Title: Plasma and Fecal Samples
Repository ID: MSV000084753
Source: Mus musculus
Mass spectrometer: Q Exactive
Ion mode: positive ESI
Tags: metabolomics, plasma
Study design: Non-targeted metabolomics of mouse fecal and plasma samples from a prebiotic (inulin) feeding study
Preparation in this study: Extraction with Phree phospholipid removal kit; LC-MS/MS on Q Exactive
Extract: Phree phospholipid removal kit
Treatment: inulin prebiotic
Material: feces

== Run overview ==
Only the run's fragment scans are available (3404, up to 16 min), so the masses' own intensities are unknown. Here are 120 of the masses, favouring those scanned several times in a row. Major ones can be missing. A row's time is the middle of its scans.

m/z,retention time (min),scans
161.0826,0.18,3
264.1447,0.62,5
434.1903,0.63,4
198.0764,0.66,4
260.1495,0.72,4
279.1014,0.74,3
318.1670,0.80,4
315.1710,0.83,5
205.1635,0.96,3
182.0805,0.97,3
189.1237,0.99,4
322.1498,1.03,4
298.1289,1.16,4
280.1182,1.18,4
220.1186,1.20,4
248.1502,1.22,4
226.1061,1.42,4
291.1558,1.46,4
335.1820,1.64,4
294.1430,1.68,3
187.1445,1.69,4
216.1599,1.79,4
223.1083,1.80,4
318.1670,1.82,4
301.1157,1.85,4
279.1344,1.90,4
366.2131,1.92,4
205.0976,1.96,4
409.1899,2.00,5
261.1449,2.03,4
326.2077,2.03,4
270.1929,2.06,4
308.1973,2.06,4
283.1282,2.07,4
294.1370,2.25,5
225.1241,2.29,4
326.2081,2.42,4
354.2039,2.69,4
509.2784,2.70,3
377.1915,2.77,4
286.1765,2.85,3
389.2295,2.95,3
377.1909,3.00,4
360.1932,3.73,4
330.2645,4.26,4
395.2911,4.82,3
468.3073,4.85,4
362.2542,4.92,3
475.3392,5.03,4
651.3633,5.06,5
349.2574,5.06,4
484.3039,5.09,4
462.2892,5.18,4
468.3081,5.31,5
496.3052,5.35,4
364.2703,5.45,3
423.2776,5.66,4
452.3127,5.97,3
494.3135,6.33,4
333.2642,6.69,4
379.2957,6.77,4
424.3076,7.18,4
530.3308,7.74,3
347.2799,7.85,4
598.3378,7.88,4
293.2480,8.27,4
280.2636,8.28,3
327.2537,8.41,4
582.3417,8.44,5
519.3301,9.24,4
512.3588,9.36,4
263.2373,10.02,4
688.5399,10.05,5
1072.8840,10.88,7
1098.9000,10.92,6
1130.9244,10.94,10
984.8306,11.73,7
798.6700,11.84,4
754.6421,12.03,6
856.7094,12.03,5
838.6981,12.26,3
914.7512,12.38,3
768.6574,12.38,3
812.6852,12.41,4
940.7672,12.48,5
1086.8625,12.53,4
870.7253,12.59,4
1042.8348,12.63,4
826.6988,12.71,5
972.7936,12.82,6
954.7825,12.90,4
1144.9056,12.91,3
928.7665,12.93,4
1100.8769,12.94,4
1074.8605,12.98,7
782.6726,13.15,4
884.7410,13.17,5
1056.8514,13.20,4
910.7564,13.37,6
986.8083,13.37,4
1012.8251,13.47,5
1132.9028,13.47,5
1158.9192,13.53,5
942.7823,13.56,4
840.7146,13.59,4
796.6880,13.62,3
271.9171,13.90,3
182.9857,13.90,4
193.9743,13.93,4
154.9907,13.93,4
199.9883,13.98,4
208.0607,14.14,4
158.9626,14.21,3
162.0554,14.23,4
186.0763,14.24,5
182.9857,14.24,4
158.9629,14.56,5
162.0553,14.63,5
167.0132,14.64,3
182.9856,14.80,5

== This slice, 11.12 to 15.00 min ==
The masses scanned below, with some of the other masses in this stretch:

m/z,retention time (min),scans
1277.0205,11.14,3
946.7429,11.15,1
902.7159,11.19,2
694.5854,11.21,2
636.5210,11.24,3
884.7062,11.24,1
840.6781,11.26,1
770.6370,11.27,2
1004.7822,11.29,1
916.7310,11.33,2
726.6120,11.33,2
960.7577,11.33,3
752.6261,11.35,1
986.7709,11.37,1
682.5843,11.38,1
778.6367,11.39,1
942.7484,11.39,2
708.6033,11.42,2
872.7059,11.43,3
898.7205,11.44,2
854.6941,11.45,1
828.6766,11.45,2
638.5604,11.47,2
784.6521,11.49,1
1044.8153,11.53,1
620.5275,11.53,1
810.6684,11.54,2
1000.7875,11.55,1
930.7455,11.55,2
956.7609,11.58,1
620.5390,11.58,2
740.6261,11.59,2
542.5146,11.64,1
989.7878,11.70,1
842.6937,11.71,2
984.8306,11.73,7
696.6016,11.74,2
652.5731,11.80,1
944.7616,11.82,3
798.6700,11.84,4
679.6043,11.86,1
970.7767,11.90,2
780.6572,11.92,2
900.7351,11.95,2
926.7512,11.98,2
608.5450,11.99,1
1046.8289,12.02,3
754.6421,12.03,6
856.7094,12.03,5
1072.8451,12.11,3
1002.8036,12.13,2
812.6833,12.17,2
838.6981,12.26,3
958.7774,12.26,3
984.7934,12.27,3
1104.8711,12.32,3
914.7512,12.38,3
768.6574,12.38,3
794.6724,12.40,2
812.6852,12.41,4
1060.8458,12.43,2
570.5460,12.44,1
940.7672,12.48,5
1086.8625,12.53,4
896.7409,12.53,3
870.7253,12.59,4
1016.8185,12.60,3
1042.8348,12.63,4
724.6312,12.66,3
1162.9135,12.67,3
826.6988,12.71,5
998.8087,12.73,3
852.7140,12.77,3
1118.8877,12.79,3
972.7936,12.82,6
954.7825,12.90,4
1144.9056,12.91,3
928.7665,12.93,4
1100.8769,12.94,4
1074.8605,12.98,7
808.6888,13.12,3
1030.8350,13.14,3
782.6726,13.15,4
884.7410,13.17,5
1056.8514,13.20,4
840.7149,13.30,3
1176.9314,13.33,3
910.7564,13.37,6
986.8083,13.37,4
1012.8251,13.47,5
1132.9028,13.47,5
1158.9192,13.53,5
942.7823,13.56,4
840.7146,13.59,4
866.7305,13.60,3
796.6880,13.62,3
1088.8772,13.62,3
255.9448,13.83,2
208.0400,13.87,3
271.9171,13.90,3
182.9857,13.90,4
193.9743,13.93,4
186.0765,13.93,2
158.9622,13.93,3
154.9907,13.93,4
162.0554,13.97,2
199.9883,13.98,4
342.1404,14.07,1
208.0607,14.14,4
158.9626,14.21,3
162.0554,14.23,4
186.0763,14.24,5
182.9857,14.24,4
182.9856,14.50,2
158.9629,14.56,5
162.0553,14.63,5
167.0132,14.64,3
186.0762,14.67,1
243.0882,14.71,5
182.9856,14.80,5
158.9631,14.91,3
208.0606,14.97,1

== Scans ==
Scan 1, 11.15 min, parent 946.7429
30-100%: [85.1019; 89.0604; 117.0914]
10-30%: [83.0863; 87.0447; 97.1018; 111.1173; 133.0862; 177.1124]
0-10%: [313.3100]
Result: Fragments with one fitting formula: 133.0862 C6H13O3+, 117.0914 C6H13O2+, 111.1173 C8H15+, 97.1018 C7H13+, 89.0604 C4H9O2+, 87.0447 C4H7O2+, 85.1019 C6H13+, 83.0863 C6H11+. Possible markers: 133.0862 (polyethylene glycol unit), 89.0604 (polyethylene glycol unit).

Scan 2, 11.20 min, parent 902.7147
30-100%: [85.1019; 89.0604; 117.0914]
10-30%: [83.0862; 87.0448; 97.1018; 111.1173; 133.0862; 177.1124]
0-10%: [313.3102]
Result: Fragments with one fitting formula: 133.0862 C6H13O3+, 117.0914 C6H13O2+, 111.1173 C8H15+, 97.1018 C7H13+, 89.0604 C4H9O2+, 87.0448 C4H7O2+, 85.1019 C6H13+, 83.0862 C6H11+. Possible markers: 133.0862 (polyethylene glycol unit), 89.0604 (polyethylene glycol unit).

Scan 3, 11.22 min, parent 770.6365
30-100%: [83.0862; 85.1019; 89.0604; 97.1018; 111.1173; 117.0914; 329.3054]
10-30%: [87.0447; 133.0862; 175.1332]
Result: Tentative composition C41H88NO11+.
Fragment ions:
  83.0862 C6H11+
  85.1019 C6H13+
  87.0447 C4H7O2+
  97.1018 C7H13+
  111.1173 C8H15+
  117.0914 C6H13O2+
  175.1332 C9H19O3+
  329.3054 C20H41O3+

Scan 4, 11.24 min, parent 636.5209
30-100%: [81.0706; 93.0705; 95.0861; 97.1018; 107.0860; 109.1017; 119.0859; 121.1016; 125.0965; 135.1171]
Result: Tentative formulas, best first: C38H70NO6+, score 0.86. Under C38H70NO6+: assigned product ions: 135.1171 C10H15+, 125.0965 C8H13O+, 121.1016 C9H13+, 119.0859 C9H11+, 109.1017 C8H13+, 107.0860 C8H11+, 97.1018 C7H13+, 95.0861 C7H11+, 93.0705 C7H9+, 81.0706 C6H9+.

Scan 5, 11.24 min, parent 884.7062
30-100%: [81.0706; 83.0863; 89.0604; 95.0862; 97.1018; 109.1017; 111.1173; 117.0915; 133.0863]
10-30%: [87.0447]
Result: Fragments with one fitting formula: 133.0863 C6H13O3+, 117.0915 C6H13O2+, 111.1173 C8H15+, 109.1017 C8H13+, 97.1018 C7H13+, 95.0862 C7H11+, 89.0604 C4H9O2+, 87.0447 C4H7O2+, 83.0863 C6H11+, 81.0706 C6H9+. Possible markers: 133.0863 (polyethylene glycol unit), 89.0604 (polyethylene glycol unit). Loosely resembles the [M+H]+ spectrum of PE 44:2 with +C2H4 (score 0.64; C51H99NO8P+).

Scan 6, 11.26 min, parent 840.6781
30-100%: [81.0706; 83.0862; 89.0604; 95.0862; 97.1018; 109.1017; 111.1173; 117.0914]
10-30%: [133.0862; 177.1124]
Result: Tentative composition C45H94NO12+. This ion alone may not settle the call.
Fragment ions:
  81.0706 C6H9+
  83.0862 C6H11+
  95.0862 C7H11+
  97.1018 C7H13+
  109.1017 C8H13+
  111.1173 C8H15+
  117.0914 C6H13O2+

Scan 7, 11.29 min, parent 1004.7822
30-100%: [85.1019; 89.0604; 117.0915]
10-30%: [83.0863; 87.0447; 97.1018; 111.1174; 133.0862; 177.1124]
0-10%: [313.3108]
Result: Fragments with one fitting formula: 133.0862 C6H13O3+, 117.0915 C6H13O2+, 111.1174 C8H15+, 97.1018 C7H13+, 89.0604 C4H9O2+, 87.0447 C4H7O2+, 85.1019 C6H13+, 83.0863 C6H11+. Possible markers: 133.0862 (polyethylene glycol unit), 89.0604 (polyethylene glycol unit).

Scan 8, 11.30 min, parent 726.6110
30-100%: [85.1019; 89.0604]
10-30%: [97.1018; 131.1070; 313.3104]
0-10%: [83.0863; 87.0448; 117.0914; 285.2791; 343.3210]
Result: Fragments with one fitting formula: 131.1070 C7H15O2+, 117.0914 C6H13O2+, 97.1018 C7H13+, 89.0604 C4H9O2+, 87.0448 C4H7O2+, 85.1019 C6H13+, 83.0863 C6H11+. Possible markers: 89.0604 (polyethylene glycol unit).

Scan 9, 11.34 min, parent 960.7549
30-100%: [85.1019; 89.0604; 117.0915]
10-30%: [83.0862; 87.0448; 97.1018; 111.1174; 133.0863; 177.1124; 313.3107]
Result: Tentative composition C50H106NO15+.
Fragment ions:
  83.0862 C6H11+
  85.1019 C6H13+
  87.0448 C4H7O2+
  89.0604 C4H9O2+
  97.1018 C7H13+
  111.1174 C8H15+
  117.0915 C6H13O2+
  133.0863 C6H13O3+
  177.1124 C8H17O4+
  313.3107 C20H41O2+

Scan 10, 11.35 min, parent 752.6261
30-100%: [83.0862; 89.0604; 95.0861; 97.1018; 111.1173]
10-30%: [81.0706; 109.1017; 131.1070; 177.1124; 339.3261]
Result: Fragments with one fitting formula: 131.1070 C7H15O2+, 111.1173 C8H15+, 109.1017 C8H13+, 97.1018 C7H13+, 95.0861 C7H11+, 89.0604 C4H9O2+, 83.0862 C6H11+, 81.0706 C6H9+. Possible markers: 89.0604 (polyethylene glycol unit). Tentative formulas, best first: C41H86NO10+, score 0.32.

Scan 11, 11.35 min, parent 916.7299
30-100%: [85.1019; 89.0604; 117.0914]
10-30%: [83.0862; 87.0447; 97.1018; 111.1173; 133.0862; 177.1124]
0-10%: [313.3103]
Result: Fragments with one fitting formula: 133.0862 C6H13O3+, 117.0914 C6H13O2+, 111.1173 C8H15+, 97.1018 C7H13+, 89.0604 C4H9O2+, 87.0447 C4H7O2+, 85.1019 C6H13+, 83.0862 C6H11+. Possible markers: 133.0862 (polyethylene glycol unit), 89.0604 (polyethylene glycol unit).

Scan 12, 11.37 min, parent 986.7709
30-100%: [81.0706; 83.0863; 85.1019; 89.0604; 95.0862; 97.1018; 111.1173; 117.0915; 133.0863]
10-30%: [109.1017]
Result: Fragments with one fitting formula: 133.0863 C6H13O3+, 117.0915 C6H13O2+, 111.1173 C8H15+, 109.1017 C8H13+, 97.1018 C7H13+, 95.0862 C7H11+, 89.0604 C4H9O2+, 85.1019 C6H13+, 83.0863 C6H11+, 81.0706 C6H9+. Possible markers: 133.0863 (polyethylene glycol unit), 89.0604 (polyethylene glycol unit).

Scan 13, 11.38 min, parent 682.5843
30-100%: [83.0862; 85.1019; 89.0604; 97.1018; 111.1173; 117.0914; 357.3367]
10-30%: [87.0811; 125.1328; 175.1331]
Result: Tentative composition C37H80NO9+.
Fragment ions:
  83.0862 C6H11+
  85.1019 C6H13+
  87.0811 C5H11O+
  97.1018 C7H13+
  111.1173 C8H15+
  117.0914 C6H13O2+
  125.1328 C9H17+
  175.1331 C9H19O3+
  357.3367 C22H45O3+

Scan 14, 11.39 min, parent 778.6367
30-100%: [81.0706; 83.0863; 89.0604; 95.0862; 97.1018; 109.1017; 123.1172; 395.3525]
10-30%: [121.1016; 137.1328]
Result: Fragments with one fitting formula: 137.1328 C10H17+, 123.1172 C9H15+, 121.1016 C9H13+, 109.1017 C8H13+, 97.1018 C7H13+, 95.0862 C7H11+, 89.0604 C4H9O2+, 83.0863 C6H11+, 81.0706 C6H9+. Possible markers: 89.0604 (polyethylene glycol unit).

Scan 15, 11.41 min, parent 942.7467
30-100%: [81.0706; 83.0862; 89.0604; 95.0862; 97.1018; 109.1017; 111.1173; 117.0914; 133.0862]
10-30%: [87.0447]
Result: Fragments with one fitting formula: 133.0862 C6H13O3+, 117.0914 C6H13O2+, 111.1173 C8H15+, 109.1017 C8H13+, 97.1018 C7H13+, 95.0862 C7H11+, 89.0604 C4H9O2+, 87.0447 C4H7O2+, 83.0862 C6H11+, 81.0706 C6H9+. Possible markers: 133.0862 (polyethylene glycol unit), 89.0604 (polyethylene glycol unit).

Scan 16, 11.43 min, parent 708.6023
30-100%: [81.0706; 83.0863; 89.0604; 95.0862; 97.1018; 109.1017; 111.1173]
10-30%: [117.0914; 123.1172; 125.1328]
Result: Fragments with one fitting formula: 125.1328 C9H17+, 123.1172 C9H15+, 117.0914 C6H13O2+, 111.1173 C8H15+, 109.1017 C8H13+, 97.1018 C7H13+, 95.0862 C7H11+, 89.0604 C4H9O2+, 83.0863 C6H11+, 81.0706 C6H9+. Possible markers: 89.0604 (polyethylene glycol unit).

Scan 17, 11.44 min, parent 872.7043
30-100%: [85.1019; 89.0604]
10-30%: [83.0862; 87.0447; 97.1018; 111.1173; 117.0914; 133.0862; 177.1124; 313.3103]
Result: C46H98NO13+; most likely C46H94O13 as [M+NH4]+. No structure assigned.
Fragment ions:
  83.0862 C6H11+
  85.1019 C6H13+
  87.0447 C4H7O2+
  97.1018 C7H13+
  111.1173 C8H15+
  117.0914 C6H13O2+
  313.3103 C20H41O2+
Structure candidates for C46H94O13 [M+NH4]+, most likely first:
  0.08 CCCCCCCCCCCCCCCCOCCOCCOCCOCCOCCOCCOCCOCCOCCOCCOCCOCCOCCCCCC
  0.04 CCCCCCCCCCCCCCCCOCC(C)OCC(C)OCC(C)OCC(C)OCC(C)OCC(C)OCCOCCOCCOCCOCCOCCO (in silico)
  0.88 not listed

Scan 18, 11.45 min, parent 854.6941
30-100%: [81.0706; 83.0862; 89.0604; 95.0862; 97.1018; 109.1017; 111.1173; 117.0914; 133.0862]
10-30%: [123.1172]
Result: Tentative composition C46H96NO12+. This ion alone may not settle the call.
Fragment ions:
  81.0706 C6H9+
  83.0862 C6H11+
  95.0862 C7H11+
  97.1018 C7H13+
  109.1017 C8H13+
  111.1173 C8H15+
  117.0914 C6H13O2+
  123.1172 C9H15+

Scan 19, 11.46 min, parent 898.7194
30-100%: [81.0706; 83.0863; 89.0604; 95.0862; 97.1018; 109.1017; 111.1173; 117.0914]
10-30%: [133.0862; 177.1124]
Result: Fragments with one fitting formula: 133.0862 C6H13O3+, 117.0914 C6H13O2+, 111.1173 C8H15+, 109.1017 C8H13+, 97.1018 C7H13+, 95.0862 C7H11+, 89.0604 C4H9O2+, 83.0863 C6H11+, 81.0706 C6H9+. Possible markers: 133.0862 (polyethylene glycol unit), 89.0604 (polyethylene glycol unit).

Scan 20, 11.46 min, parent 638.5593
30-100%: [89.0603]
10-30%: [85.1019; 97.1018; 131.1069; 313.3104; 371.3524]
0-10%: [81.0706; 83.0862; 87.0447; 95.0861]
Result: C35H76NO8+; most likely C35H72O8 as [M+NH4]+. No structure assigned. Class: Organooxygen compounds.
Fragment ions:
  81.0706 C6H9+
  83.0862 C6H11+
  85.1019 C6H13+
  87.0447 C4H7O2+
  95.0861 C7H11+
  97.1018 C7H13+
  131.1069 C7H15O2+
  313.3104 C20H41O2+

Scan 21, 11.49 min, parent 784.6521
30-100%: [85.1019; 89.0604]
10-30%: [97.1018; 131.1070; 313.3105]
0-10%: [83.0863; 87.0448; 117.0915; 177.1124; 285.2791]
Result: Tentative composition C42H90NO11+.
Fragment ions:
  83.0863 C6H11+
  85.1019 C6H13+
  87.0448 C4H7O2+
  97.1018 C7H13+
  117.0915 C6H13O2+
  131.1070 C7H15O2+
  285.2791 C18H37O2+
  313.3105 C20H41O2+

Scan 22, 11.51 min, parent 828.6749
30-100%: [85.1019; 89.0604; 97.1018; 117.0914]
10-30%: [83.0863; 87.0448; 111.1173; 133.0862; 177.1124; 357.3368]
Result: C44H94NO12+; most likely C44H90O12 as [M+NH4]+. No structure assigned.
Fragment ions:
  83.0863 C6H11+
  85.1019 C6H13+
  87.0448 C4H7O2+
  97.1018 C7H13+
  111.1173 C8H15+
  117.0914 C6H13O2+
  357.3368 C22H45O3+

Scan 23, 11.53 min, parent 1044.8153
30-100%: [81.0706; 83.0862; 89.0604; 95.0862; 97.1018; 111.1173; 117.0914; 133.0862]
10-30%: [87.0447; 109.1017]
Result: Fragments with one fitting formula: 117.0914 C6H13O2+, 111.1173 C8H15+, 109.1017 C8H13+, 97.1018 C7H13+, 95.0862 C7H11+, 89.0604 C4H9O2+, 87.0447 C4H7O2+, 83.0862 C6H11+, 81.0706 C6H9+. Possible markers: 89.0604 (polyethylene glycol unit).

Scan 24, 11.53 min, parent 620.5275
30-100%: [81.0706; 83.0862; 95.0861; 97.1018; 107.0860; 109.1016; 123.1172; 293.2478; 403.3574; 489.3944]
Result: C38H70NO5+; most likely C38H66O5 as [M+NH4]+. No structure assigned. This scan alone may not settle the call.
Fragment ions:
  81.0706 C6H9+
  83.0862 C6H11+
  95.0861 C7H11+
  97.1018 C7H13+
  107.0860 C8H11+
  109.1016 C8H13+
  123.1172 C9H15+
  293.2478 C19H33O2+
  403.3574 C27H47O2+
  489.3944 C31H53O4+ loss of C7H17NO

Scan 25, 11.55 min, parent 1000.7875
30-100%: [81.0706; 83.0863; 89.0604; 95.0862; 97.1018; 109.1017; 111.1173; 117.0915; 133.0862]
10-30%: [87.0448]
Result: Tentative composition C53H110NO15+. This ion alone may not settle the call.
Fragment ions:
  81.0706 C6H9+
  83.0863 C6H11+
  87.0448 C4H7O2+
  95.0862 C7H11+
  97.1018 C7H13+
  109.1017 C8H13+
  111.1173 C8H15+
  117.0915 C6H13O2+

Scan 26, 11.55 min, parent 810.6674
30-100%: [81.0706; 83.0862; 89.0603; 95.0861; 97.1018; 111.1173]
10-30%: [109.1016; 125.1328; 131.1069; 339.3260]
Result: Tentative composition C44H92NO11+. This ion alone may not settle the call.
Fragment ions:
  81.0706 C6H9+
  83.0862 C6H11+
  95.0861 C7H11+
  97.1018 C7H13+
  109.1016 C8H13+
  111.1173 C8H15+
  125.1328 C9H17+
  131.1069 C7H15O2+
  339.3260 C22H43O2+

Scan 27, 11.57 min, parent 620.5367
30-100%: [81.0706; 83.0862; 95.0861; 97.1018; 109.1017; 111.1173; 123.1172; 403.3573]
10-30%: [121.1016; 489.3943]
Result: Fragments with one fitting formula: 123.1172 C9H15+, 121.1016 C9H13+, 111.1173 C8H15+, 109.1017 C8H13+, 97.1018 C7H13+, 95.0861 C7H11+, 83.0862 C6H11+, 81.0706 C6H9+. Tentative formulas, best first: C37H70N3O4+, score 0.18.

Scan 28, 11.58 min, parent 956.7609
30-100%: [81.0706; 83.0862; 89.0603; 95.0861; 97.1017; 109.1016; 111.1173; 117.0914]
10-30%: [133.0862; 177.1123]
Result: Tentative composition C51H106NO14+.
Fragment ions:
  81.0706 C6H9+
  83.0862 C6H11+
  95.0861 C7H11+
  97.1017 C7H13+
  109.1016 C8H13+
  111.1173 C8H15+
  117.0914 C6H13O2+

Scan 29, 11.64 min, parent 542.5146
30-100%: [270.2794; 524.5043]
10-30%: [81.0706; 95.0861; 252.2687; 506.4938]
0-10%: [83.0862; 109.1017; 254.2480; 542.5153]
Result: C33H68NO4+; most likely C33H67NO4 as [M+H]+. No structure assigned.
Fragment ions:
  81.0706 C6H9+
  83.0862 C6H11+
  95.0861 C7H11+
  109.1017 C8H13+
  252.2687 C17H34N+
  254.2480 C16H32NO+
  270.2794 C17H36NO+
  506.4938 C33H64NO2+ loss of 2 H2O
  524.5043 C33H66NO3+ loss of H2O
  542.5153 C33H68NO4+ (precursor)

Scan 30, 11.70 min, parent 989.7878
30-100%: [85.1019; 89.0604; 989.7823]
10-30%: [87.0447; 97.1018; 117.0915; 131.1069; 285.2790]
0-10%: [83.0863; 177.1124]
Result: C54H110NaO13+; most likely C54H110O13 as [M+Na]+. No structure assigned. This ion alone may not settle the call.
Fragment ions:
  83.0863 C6H11+
  85.1019 C6H13+
  87.0447 C4H7O2+
  97.1018 C7H13+
  117.0915 C6H13O2+
  131.1069 C7H15O2+
  285.2790 C18H37O2+
  989.7823 C54H110NaO13+ (precursor)

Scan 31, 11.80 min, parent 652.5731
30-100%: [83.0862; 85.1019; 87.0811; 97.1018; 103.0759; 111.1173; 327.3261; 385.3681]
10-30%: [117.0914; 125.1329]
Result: C36H78NO8+; most likely C36H74O8 as [M+NH4]+. No structure assigned.
Fragment ions:
  83.0862 C6H11+
  85.1019 C6H13+
  87.0811 C5H11O+
  97.1018 C7H13+
  103.0759 C5H11O2+
  111.1173 C8H15+
  117.0914 C6H13O2+
  125.1329 C9H17+
  327.3261 C21H43O2+
Structure candidates for C36H74O8 [M+NH4]+, most likely first:
  0.15 CCCCCCCCCCCCCCCCOCCOCC(C)OCC(C)OCC(C)OCC(C)OCC(C)OCC(C)O (in silico)
  0.03 CCCCCCCCCCCCCCCOCC(C)OCC(C)OCC(C)OCC(C)OCC(C)OCC(C)OCC(C)O (in silico)
  0.82 not listed

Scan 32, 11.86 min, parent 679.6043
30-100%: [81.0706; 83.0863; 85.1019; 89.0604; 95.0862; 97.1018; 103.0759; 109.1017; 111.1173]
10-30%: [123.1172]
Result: Tentative formulas, best first: C46H79O3+, score 0.77. The first would be C46H78O3 as [M+H]+. Under C46H79O3+: assigned ions: 123.1172 C9H15+, 111.1173 C8H15+, 109.1017 C8H13+, 103.0759 C5H11O2+, 97.1018 C7H13+, 95.0862 C7H11+, 85.1019 C6H13+, 83.0863 C6H11+, 81.0706 C6H9+.

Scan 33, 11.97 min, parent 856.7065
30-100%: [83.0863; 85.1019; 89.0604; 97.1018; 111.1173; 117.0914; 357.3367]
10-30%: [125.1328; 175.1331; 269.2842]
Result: Tentative composition C46H98NO12+.
Fragment ions:
  83.0863 C6H11+
  85.1019 C6H13+
  97.1018 C7H13+
  111.1173 C8H15+
  117.0914 C6H13O2+
  125.1328 C9H17+
  175.1331 C9H19O3+
  269.2842 C18H37O+
  357.3367 C22H45O3+

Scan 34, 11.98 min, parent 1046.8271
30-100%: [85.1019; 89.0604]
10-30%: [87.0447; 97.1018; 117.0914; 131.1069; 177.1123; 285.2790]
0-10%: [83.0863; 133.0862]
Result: Fragments with one fitting formula: 117.0914 C6H13O2+, 97.1018 C7H13+, 89.0604 C4H9O2+, 87.0447 C4H7O2+, 85.1019 C6H13+, 83.0863 C6H11+. Possible markers: 89.0604 (polyethylene glycol unit).

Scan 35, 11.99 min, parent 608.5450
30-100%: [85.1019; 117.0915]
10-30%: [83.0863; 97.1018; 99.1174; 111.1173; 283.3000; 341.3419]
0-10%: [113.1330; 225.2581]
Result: C34H74NO7+; most likely C34H70O7 as [M+NH4]+. No structure assigned.
Fragment ions:
  83.0863 C6H11+
  85.1019 C6H13+
  97.1018 C7H13+
  99.1174 C7H15+
  111.1173 C8H15+
  113.1330 C8H17+
  117.0915 C6H13O2+
  225.2581 C16H33+
  283.3000 C19H39O+
Structure candidates for C34H70O7 [M+NH4]+, most likely first:
  0.21 CCCCCCCCCCCCCCCCOCC(C)OCC(C)OCC(C)OCC(C)OCC(C)OCC(C)O (in silico)
  0.79 not listed

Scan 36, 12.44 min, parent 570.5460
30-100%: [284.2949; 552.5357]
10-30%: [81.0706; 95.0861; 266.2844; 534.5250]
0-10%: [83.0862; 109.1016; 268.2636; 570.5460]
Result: C35H72NO4+; most likely C35H71NO4 as [M+H]+. No structure assigned. Class: Sphingolipids.
Fragment ions:
  81.0706 C6H9+
  83.0862 C6H11+
  95.0861 C7H11+
  109.1016 C8H13+
  266.2844 C18H36N+
  268.2636 C17H34NO+
  284.2949 C18H38NO+
  534.5250 C35H68NO2+ loss of 2 H2O
  552.5357 C35H70NO3+ loss of H2O
  570.5460 C35H72NO4+ (precursor)

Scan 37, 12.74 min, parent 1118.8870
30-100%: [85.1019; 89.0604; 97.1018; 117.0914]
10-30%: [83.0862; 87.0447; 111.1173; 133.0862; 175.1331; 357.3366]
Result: Fragments with one fitting formula: 117.0914 C6H13O2+, 111.1173 C8H15+, 97.1018 C7H13+, 89.0604 C4H9O2+, 87.0447 C4H7O2+, 85.1019 C6H13+, 83.0862 C6H11+. Possible markers: 89.0604 (polyethylene glycol unit).

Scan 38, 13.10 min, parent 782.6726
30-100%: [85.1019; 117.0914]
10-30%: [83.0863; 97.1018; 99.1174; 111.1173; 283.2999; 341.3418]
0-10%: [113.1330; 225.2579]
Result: C43H92NO10+; most likely C43H88O10 as [M+NH4]+. No structure assigned.
Fragment ions:
  83.0863 C6H11+
  85.1019 C6H13+
  97.1018 C7H13+
  99.1174 C7H15+
  111.1173 C8H15+
  113.1330 C8H17+
  117.0914 C6H13O2+
  225.2579 C16H33+
  283.2999 C19H39O+
  341.3418 C22H45O2+
Structure candidates for C43H88O10 [M+NH4]+, most likely first:
  0.19 CCCCCCCCCCCCCCCCOCC(C)OCC(C)OCC(C)OCC(C)OCC(C)OCC(C)OCC(C)OCC(C)OCC(C)O (in silico)
  0.81 not listed

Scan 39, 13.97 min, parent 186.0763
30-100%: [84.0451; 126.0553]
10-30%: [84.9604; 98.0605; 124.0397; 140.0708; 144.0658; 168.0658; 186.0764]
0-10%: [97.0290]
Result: Ion formula C8H12NO4+; adduct and structure open.
Fragment ions:
  84.0451 C4H6NO+ loss of C4H6O3
  97.0290 C5H5O2+ loss of C3H7NO2
  98.0605 C5H8NO+ loss of C3H4O3
  124.0397 C6H6NO2+ loss of C2H6O2
  126.0553 C6H8NO2+ loss of C2H4O2
  140.0708 C7H10NO2+ loss of CH2O2
  144.0658 C6H10NO3+ loss of C2H2O
  168.0658 C8H10NO3+ loss of H2O
  186.0764 C8H12NO4+ (precursor)
Structure candidates, most likely first:
  0.06 CC(=O)NC1C2OCC(O2)C(O)C1O as [M+H-H2O]+
  0.05 N-acetylglucosamine, CC(=O)NC1C(O)OC(CO)C(O)C1O as [M+H-2H2O]+
  0.03 CC(=O)NC1=CC(O)C(CO)OC1O as [M+H-H2O]+
  0.86 not listed

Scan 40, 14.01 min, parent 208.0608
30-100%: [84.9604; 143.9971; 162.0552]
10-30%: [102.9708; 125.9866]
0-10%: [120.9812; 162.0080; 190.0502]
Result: C10H10NO4+; most likely C10H9NO4 as [M+H]+. No structure assigned. Much of the strong signal is not assigned to this ion.

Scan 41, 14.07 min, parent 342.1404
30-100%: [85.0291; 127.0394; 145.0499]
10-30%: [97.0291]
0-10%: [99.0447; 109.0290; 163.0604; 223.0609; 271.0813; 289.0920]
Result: C12H24NO10+; most likely C12H20O10 as [M+NH4]+. No structure assigned.
Fragment ions:
  85.0291 C4H5O2+
  97.0291 C5H5O2+
  99.0447 C5H7O2+
  109.0290 C6H5O2+
  127.0394 C6H7O3+
  145.0499 C6H9O4+ loss of C6H15NO6
  163.0604 C6H11O5+ loss of C6H13NO5
Structure candidates for C12H20O10 [M+NH4]+, most likely first:
  0.11 bis-fructose 2',1:2,1'-dianhydride, OCC1OC2(COC3(CO2)OC(CO)C(O)C3O)C(O)C1O
  0.10 OCC1OC(O)C(O)C(O)C1OC1OC2COC(C2O)C1O
  0.10 OCC1OC2OCC3(OCC(O)C(O)C3O)OC2C(O)C1O
  0.10 OCC1OC2OC3C(OC(CO)C(O)C3O)OC2C(O)C1O
  0.09 OCC1OC2OCC3(OC(CO)C(O)C3O)OC2C(O)C1O
  0.50 not listed

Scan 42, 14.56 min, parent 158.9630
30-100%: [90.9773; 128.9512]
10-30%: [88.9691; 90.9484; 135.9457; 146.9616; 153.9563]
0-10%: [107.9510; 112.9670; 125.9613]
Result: Likely salt cluster ion.

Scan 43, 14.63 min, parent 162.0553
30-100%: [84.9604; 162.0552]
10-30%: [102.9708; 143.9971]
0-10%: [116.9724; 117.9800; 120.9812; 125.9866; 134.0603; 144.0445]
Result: Tentative composition C9H8NO2+. Much of the strong signal is not assigned to this ion.

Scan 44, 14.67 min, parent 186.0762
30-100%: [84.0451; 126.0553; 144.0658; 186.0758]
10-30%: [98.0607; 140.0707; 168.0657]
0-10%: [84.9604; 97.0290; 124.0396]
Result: Ion formula C8H12NO4+; adduct and structure open.
Fragment ions:
  84.0451 C4H6NO+ loss of C4H6O3
  97.0290 C5H5O2+ loss of C3H7NO2
  98.0607 C5H8NO+ loss of C3H4O3
  124.0396 C6H6NO2+ loss of C2H6O2
  126.0553 C6H8NO2+ loss of C2H4O2
  140.0707 C7H10NO2+ loss of CH2O2
  144.0658 C6H10NO3+ loss of C2H2O
  168.0657 C8H10NO3+ loss of H2O
  186.0758 C8H12NO4+ (precursor)

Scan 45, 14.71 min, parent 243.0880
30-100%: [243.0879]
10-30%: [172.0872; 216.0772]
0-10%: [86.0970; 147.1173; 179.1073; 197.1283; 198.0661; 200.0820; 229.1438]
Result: [M+H]+ of C12H10N4O2, probably lumichrome, Cc1cc2nc3[nH]c(=O)[nH]c(=O)c3nc2cc1C. This scan alone may not settle the call.
Fragment ions:
  172.0872 C10H10N3+ loss of C2HNO2
  198.0661 C11H8N3O+ loss of CH3NO
  200.0820 C11H10N3O+ loss of HNCO
  216.0772 C11H10N3O2+ loss of HCN
  243.0879 C12H11N4O2+ (precursor)
Structure candidates for C12H10N4O2 [M+H]+, most likely first:
  0.81 lumichrome, Cc1cc2nc3[nH]c(=O)[nH]c(=O)c3nc2cc1C
  0.03 8,9-dimethyl-1H-pyrimido[5,4-c]cinnoline-2,4-dione, Cc1cc2nnc3c(=O)[nH]c(=O)[nH]c3c2cc1C
  0.16 not listed

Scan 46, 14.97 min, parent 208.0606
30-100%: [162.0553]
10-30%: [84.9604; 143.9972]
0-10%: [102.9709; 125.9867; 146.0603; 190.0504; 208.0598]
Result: C10H10NO4+; most likely C10H9NO4 as [M+H]+. No structure assigned.
Fragment ions:
  162.0553 C9H8NO2+ loss of CH2O2
  190.0504 C10H8NO3+ loss of H2O
  208.0598 C10H10NO4+ (precursor)
Structure candidates for C10H9NO4 [M+H]+, most likely first:
  0.09 2-(6-hydroxy-2-oxo-1,3-dihydroindol-3-yl)acetic acid, O=C(O)CC1C(=O)Nc2cc(O)ccc21
  0.06 2-(7-hydroxy-2-oxo-1,3-dihydroindol-3-yl)acetic acid, O=C(O)CC1C(=O)Nc2c(O)cccc21
  0.04 2-(5-hydroxy-2-oxo-1,3-dihydroindol-3-yl)acetic acid, O=C(O)CC1C(=O)Nc2ccc(O)cc21 (in silico)
  0.03 2-(5,6-dihydroxy-1H-indol-3-yl)acetic acid, O=C(O)Cc1c[nH]c2cc(O)c(O)cc12
  0.78 not listed

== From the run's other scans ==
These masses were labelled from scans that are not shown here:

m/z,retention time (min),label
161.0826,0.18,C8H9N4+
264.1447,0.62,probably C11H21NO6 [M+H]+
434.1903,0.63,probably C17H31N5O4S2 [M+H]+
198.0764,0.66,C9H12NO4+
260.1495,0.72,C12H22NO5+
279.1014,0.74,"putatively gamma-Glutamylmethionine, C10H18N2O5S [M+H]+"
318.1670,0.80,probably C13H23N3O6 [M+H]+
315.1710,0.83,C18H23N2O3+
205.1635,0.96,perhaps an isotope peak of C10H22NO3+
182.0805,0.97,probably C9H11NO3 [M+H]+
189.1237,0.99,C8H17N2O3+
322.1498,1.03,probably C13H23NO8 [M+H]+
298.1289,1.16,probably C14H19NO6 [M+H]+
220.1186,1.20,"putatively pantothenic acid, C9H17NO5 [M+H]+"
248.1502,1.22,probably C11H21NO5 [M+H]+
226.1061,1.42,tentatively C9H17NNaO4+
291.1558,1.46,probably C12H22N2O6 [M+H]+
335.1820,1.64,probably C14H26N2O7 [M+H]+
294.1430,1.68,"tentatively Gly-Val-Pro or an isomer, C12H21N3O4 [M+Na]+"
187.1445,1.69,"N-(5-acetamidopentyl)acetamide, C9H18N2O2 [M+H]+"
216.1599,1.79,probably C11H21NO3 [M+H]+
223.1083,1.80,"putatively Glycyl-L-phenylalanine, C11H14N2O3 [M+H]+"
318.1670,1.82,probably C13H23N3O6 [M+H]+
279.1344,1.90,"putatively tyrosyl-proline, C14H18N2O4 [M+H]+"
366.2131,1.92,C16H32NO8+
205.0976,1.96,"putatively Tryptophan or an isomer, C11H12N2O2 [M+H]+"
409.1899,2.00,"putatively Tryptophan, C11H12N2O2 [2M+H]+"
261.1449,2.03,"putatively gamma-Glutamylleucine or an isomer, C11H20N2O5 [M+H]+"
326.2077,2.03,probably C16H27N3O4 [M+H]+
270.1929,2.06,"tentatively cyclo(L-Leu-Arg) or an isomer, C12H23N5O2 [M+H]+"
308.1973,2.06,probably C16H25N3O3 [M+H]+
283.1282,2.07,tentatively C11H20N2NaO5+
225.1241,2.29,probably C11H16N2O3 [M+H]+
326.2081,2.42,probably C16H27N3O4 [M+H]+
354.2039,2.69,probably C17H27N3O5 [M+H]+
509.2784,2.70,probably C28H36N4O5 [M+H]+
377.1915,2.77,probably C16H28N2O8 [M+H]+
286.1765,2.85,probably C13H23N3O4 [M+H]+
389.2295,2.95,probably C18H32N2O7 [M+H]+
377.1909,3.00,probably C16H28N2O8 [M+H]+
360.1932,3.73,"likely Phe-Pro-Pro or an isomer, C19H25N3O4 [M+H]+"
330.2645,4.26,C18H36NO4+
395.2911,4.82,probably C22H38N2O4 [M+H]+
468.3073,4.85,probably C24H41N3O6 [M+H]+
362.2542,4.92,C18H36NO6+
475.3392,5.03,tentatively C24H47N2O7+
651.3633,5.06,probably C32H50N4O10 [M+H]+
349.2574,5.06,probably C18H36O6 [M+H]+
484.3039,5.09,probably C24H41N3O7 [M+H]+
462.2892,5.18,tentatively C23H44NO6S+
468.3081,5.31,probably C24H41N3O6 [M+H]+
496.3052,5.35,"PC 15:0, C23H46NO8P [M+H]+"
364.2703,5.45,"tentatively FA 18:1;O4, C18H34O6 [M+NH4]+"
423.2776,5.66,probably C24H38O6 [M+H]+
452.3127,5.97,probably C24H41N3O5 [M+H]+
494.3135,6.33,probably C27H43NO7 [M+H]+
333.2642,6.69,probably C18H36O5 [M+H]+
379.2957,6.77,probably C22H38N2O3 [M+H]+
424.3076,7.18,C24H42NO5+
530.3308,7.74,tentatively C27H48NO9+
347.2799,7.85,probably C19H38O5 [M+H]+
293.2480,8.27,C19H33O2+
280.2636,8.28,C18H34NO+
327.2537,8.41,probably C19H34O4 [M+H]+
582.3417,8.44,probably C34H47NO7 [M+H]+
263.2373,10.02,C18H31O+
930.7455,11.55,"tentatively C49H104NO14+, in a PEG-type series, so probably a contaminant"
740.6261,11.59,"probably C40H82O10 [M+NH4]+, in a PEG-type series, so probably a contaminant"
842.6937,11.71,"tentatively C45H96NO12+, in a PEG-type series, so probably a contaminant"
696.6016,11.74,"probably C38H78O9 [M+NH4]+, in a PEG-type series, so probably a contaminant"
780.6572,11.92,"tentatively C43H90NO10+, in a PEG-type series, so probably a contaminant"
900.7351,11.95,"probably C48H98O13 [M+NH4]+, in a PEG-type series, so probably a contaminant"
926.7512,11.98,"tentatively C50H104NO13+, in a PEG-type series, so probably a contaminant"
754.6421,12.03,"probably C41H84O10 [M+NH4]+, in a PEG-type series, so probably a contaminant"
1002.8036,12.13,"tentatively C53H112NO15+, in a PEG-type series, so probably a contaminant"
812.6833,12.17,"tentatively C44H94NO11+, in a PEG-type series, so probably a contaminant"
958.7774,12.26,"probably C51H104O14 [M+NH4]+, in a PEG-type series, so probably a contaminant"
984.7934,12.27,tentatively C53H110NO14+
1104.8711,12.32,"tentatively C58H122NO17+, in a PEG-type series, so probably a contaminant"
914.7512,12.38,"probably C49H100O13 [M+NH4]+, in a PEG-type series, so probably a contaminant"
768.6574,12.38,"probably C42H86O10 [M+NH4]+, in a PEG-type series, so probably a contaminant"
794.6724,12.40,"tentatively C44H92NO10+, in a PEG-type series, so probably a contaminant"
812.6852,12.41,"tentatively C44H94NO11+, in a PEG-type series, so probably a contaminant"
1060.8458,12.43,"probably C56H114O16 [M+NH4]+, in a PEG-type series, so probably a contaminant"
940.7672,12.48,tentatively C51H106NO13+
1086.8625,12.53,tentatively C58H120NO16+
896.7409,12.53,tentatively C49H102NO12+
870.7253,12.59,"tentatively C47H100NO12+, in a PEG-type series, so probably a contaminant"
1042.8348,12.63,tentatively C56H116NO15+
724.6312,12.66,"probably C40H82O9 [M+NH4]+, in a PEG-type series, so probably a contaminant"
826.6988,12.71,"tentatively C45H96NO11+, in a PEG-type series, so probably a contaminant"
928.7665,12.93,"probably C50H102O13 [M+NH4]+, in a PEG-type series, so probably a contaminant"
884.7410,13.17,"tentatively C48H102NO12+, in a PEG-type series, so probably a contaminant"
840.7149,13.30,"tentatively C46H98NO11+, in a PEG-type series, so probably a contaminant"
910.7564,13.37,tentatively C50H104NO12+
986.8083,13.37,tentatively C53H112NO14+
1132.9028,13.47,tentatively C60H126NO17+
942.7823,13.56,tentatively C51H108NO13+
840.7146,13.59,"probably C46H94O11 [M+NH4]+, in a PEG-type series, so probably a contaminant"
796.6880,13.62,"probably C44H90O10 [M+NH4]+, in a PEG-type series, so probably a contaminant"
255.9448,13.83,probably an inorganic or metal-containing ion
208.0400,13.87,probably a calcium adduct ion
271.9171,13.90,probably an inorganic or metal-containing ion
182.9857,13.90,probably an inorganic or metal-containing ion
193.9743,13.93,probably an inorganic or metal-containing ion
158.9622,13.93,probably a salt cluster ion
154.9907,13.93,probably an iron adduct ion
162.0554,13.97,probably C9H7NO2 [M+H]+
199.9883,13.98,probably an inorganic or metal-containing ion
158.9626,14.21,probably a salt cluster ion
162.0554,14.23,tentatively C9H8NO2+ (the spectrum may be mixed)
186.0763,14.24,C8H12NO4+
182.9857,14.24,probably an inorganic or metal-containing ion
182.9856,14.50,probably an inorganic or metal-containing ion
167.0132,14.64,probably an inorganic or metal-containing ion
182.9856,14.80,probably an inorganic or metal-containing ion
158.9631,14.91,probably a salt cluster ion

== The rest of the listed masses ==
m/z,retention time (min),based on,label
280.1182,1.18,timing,probably [M+H-H2O]+ of the molecule that gives 298.1289 (C14H19NO6)
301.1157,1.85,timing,probably [M+Na]+ of the molecule that gives 279.1344 (putatively tyrosyl-proline)
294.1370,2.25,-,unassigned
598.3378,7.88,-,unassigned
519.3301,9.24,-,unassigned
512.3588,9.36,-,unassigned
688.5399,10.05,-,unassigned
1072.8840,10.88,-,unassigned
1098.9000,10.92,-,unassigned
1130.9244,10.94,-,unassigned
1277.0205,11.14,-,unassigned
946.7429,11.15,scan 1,unassigned
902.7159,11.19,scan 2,unassigned
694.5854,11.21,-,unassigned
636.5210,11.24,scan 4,unassigned
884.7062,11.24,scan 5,unassigned
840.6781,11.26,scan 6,tentatively C45H94NO12+
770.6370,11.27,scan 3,tentatively C41H88NO11+
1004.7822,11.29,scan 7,unassigned
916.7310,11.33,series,"likely an ethoxylated polymer, one of a series 44.026 Da apart in neutral mass"
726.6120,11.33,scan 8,unassigned
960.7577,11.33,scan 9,"tentatively C50H106NO15+, in a PEG-type series, so probably a contaminant"
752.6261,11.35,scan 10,unassigned
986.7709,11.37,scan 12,unassigned
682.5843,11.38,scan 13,tentatively C37H80NO9+
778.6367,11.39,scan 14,unassigned
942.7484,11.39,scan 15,unassigned
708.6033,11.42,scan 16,unassigned
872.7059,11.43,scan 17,"probably C46H94O13 [M+NH4]+, in a PEG-type series, so probably a contaminant"
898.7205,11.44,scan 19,unassigned
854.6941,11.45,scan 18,tentatively C46H96NO12+
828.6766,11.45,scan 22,"probably C44H90O12 [M+NH4]+, in a PEG-type series, so probably a contaminant"
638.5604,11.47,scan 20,probably C35H72O8 [M+NH4]+
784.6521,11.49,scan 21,"tentatively C42H90NO11+, in a PEG-type series, so probably a contaminant"
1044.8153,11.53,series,"likely an ethoxylated polymer, one of a series 44.026 Da apart in neutral mass"
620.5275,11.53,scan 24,probably C38H66O5 [M+NH4]+
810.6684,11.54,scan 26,tentatively C44H92NO11+
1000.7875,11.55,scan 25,"tentatively C53H110NO15+, in a PEG-type series, so probably a contaminant"
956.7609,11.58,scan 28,"tentatively C51H106NO14+, in a PEG-type series, so probably a contaminant"
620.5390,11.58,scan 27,unassigned
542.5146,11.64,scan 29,probably C33H67NO4 [M+H]+
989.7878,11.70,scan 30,probably C54H110O13 [M+Na]+
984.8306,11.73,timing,probably [M+NH4]+ of the molecule that gives 989.7878 (C54H110O13)
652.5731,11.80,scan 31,"probably C36H74O8 [M+NH4]+, in a PEG-type series, so probably a contaminant"
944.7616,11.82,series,"likely an ethoxylated polymer, one of a series 44.026 Da apart in neutral mass"
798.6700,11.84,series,"likely an ethoxylated polymer, one of a series 44.026 Da apart in neutral mass"
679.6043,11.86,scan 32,unassigned
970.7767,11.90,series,"likely an ethoxylated polymer, one of a series 44.026 Da apart in neutral mass"
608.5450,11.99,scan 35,"probably C34H70O7 [M+NH4]+, in a PEG-type series, so probably a contaminant"
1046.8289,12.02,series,"likely an ethoxylated polymer, one of a series 44.026 Da apart in neutral mass"
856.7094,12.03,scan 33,"tentatively C46H98NO12+, in a PEG-type series, so probably a contaminant"
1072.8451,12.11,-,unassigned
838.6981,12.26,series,"likely an ethoxylated polymer, one of a series 44.026 Da apart in neutral mass"
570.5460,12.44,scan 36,probably C35H71NO4 [M+H]+
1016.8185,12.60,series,"likely an ethoxylated polymer, one of a series 44.026 Da apart in neutral mass"
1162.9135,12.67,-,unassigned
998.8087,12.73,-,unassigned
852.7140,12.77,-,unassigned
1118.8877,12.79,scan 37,unassigned
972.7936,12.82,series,"likely an ethoxylated polymer, one of a series 44.026 Da apart in neutral mass"
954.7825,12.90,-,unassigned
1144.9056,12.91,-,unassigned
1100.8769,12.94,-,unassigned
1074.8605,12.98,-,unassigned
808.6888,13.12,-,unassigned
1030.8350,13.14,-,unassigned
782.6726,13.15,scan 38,"probably C43H88O10 [M+NH4]+, in a PEG-type series, so probably a contaminant"
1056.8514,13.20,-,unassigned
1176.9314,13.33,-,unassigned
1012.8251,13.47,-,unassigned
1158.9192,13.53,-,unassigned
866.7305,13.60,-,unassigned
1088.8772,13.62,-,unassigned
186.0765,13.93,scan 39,C8H12NO4+
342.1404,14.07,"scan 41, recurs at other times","probably C12H20O10 [M+NH4]+ (perhaps background, or a peak's tail)"
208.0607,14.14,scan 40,probably C10H9NO4 [M+H]+ (the spectrum may be mixed)
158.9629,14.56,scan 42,probably a salt cluster ion
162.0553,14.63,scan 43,tentatively C9H8NO2+ (the spectrum may be mixed)
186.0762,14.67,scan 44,C8H12NO4+
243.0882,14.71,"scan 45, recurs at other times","likely lumichrome, C12H10N4O2 [M+H]+ (perhaps background, or a peak's tail)"
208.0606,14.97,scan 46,probably C10H9NO4 [M+H]+

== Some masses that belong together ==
- At 1.16 min, 2 masses probably come from one molecule, C14H19NO6: 298.1289 [M+H]+ and 280.1182 [M+H-H2O]+.
- At 1.90 min, 2 masses probably come from one molecule, putatively tyrosyl-proline (C14H18N2O4): 279.1344 [M+H]+ and 301.1157 [M+Na]+.
- At 11.70 min, 2 masses probably come from one molecule, C54H110O13: 989.7878 [M+Na]+ and 984.8306 [M+NH4]+.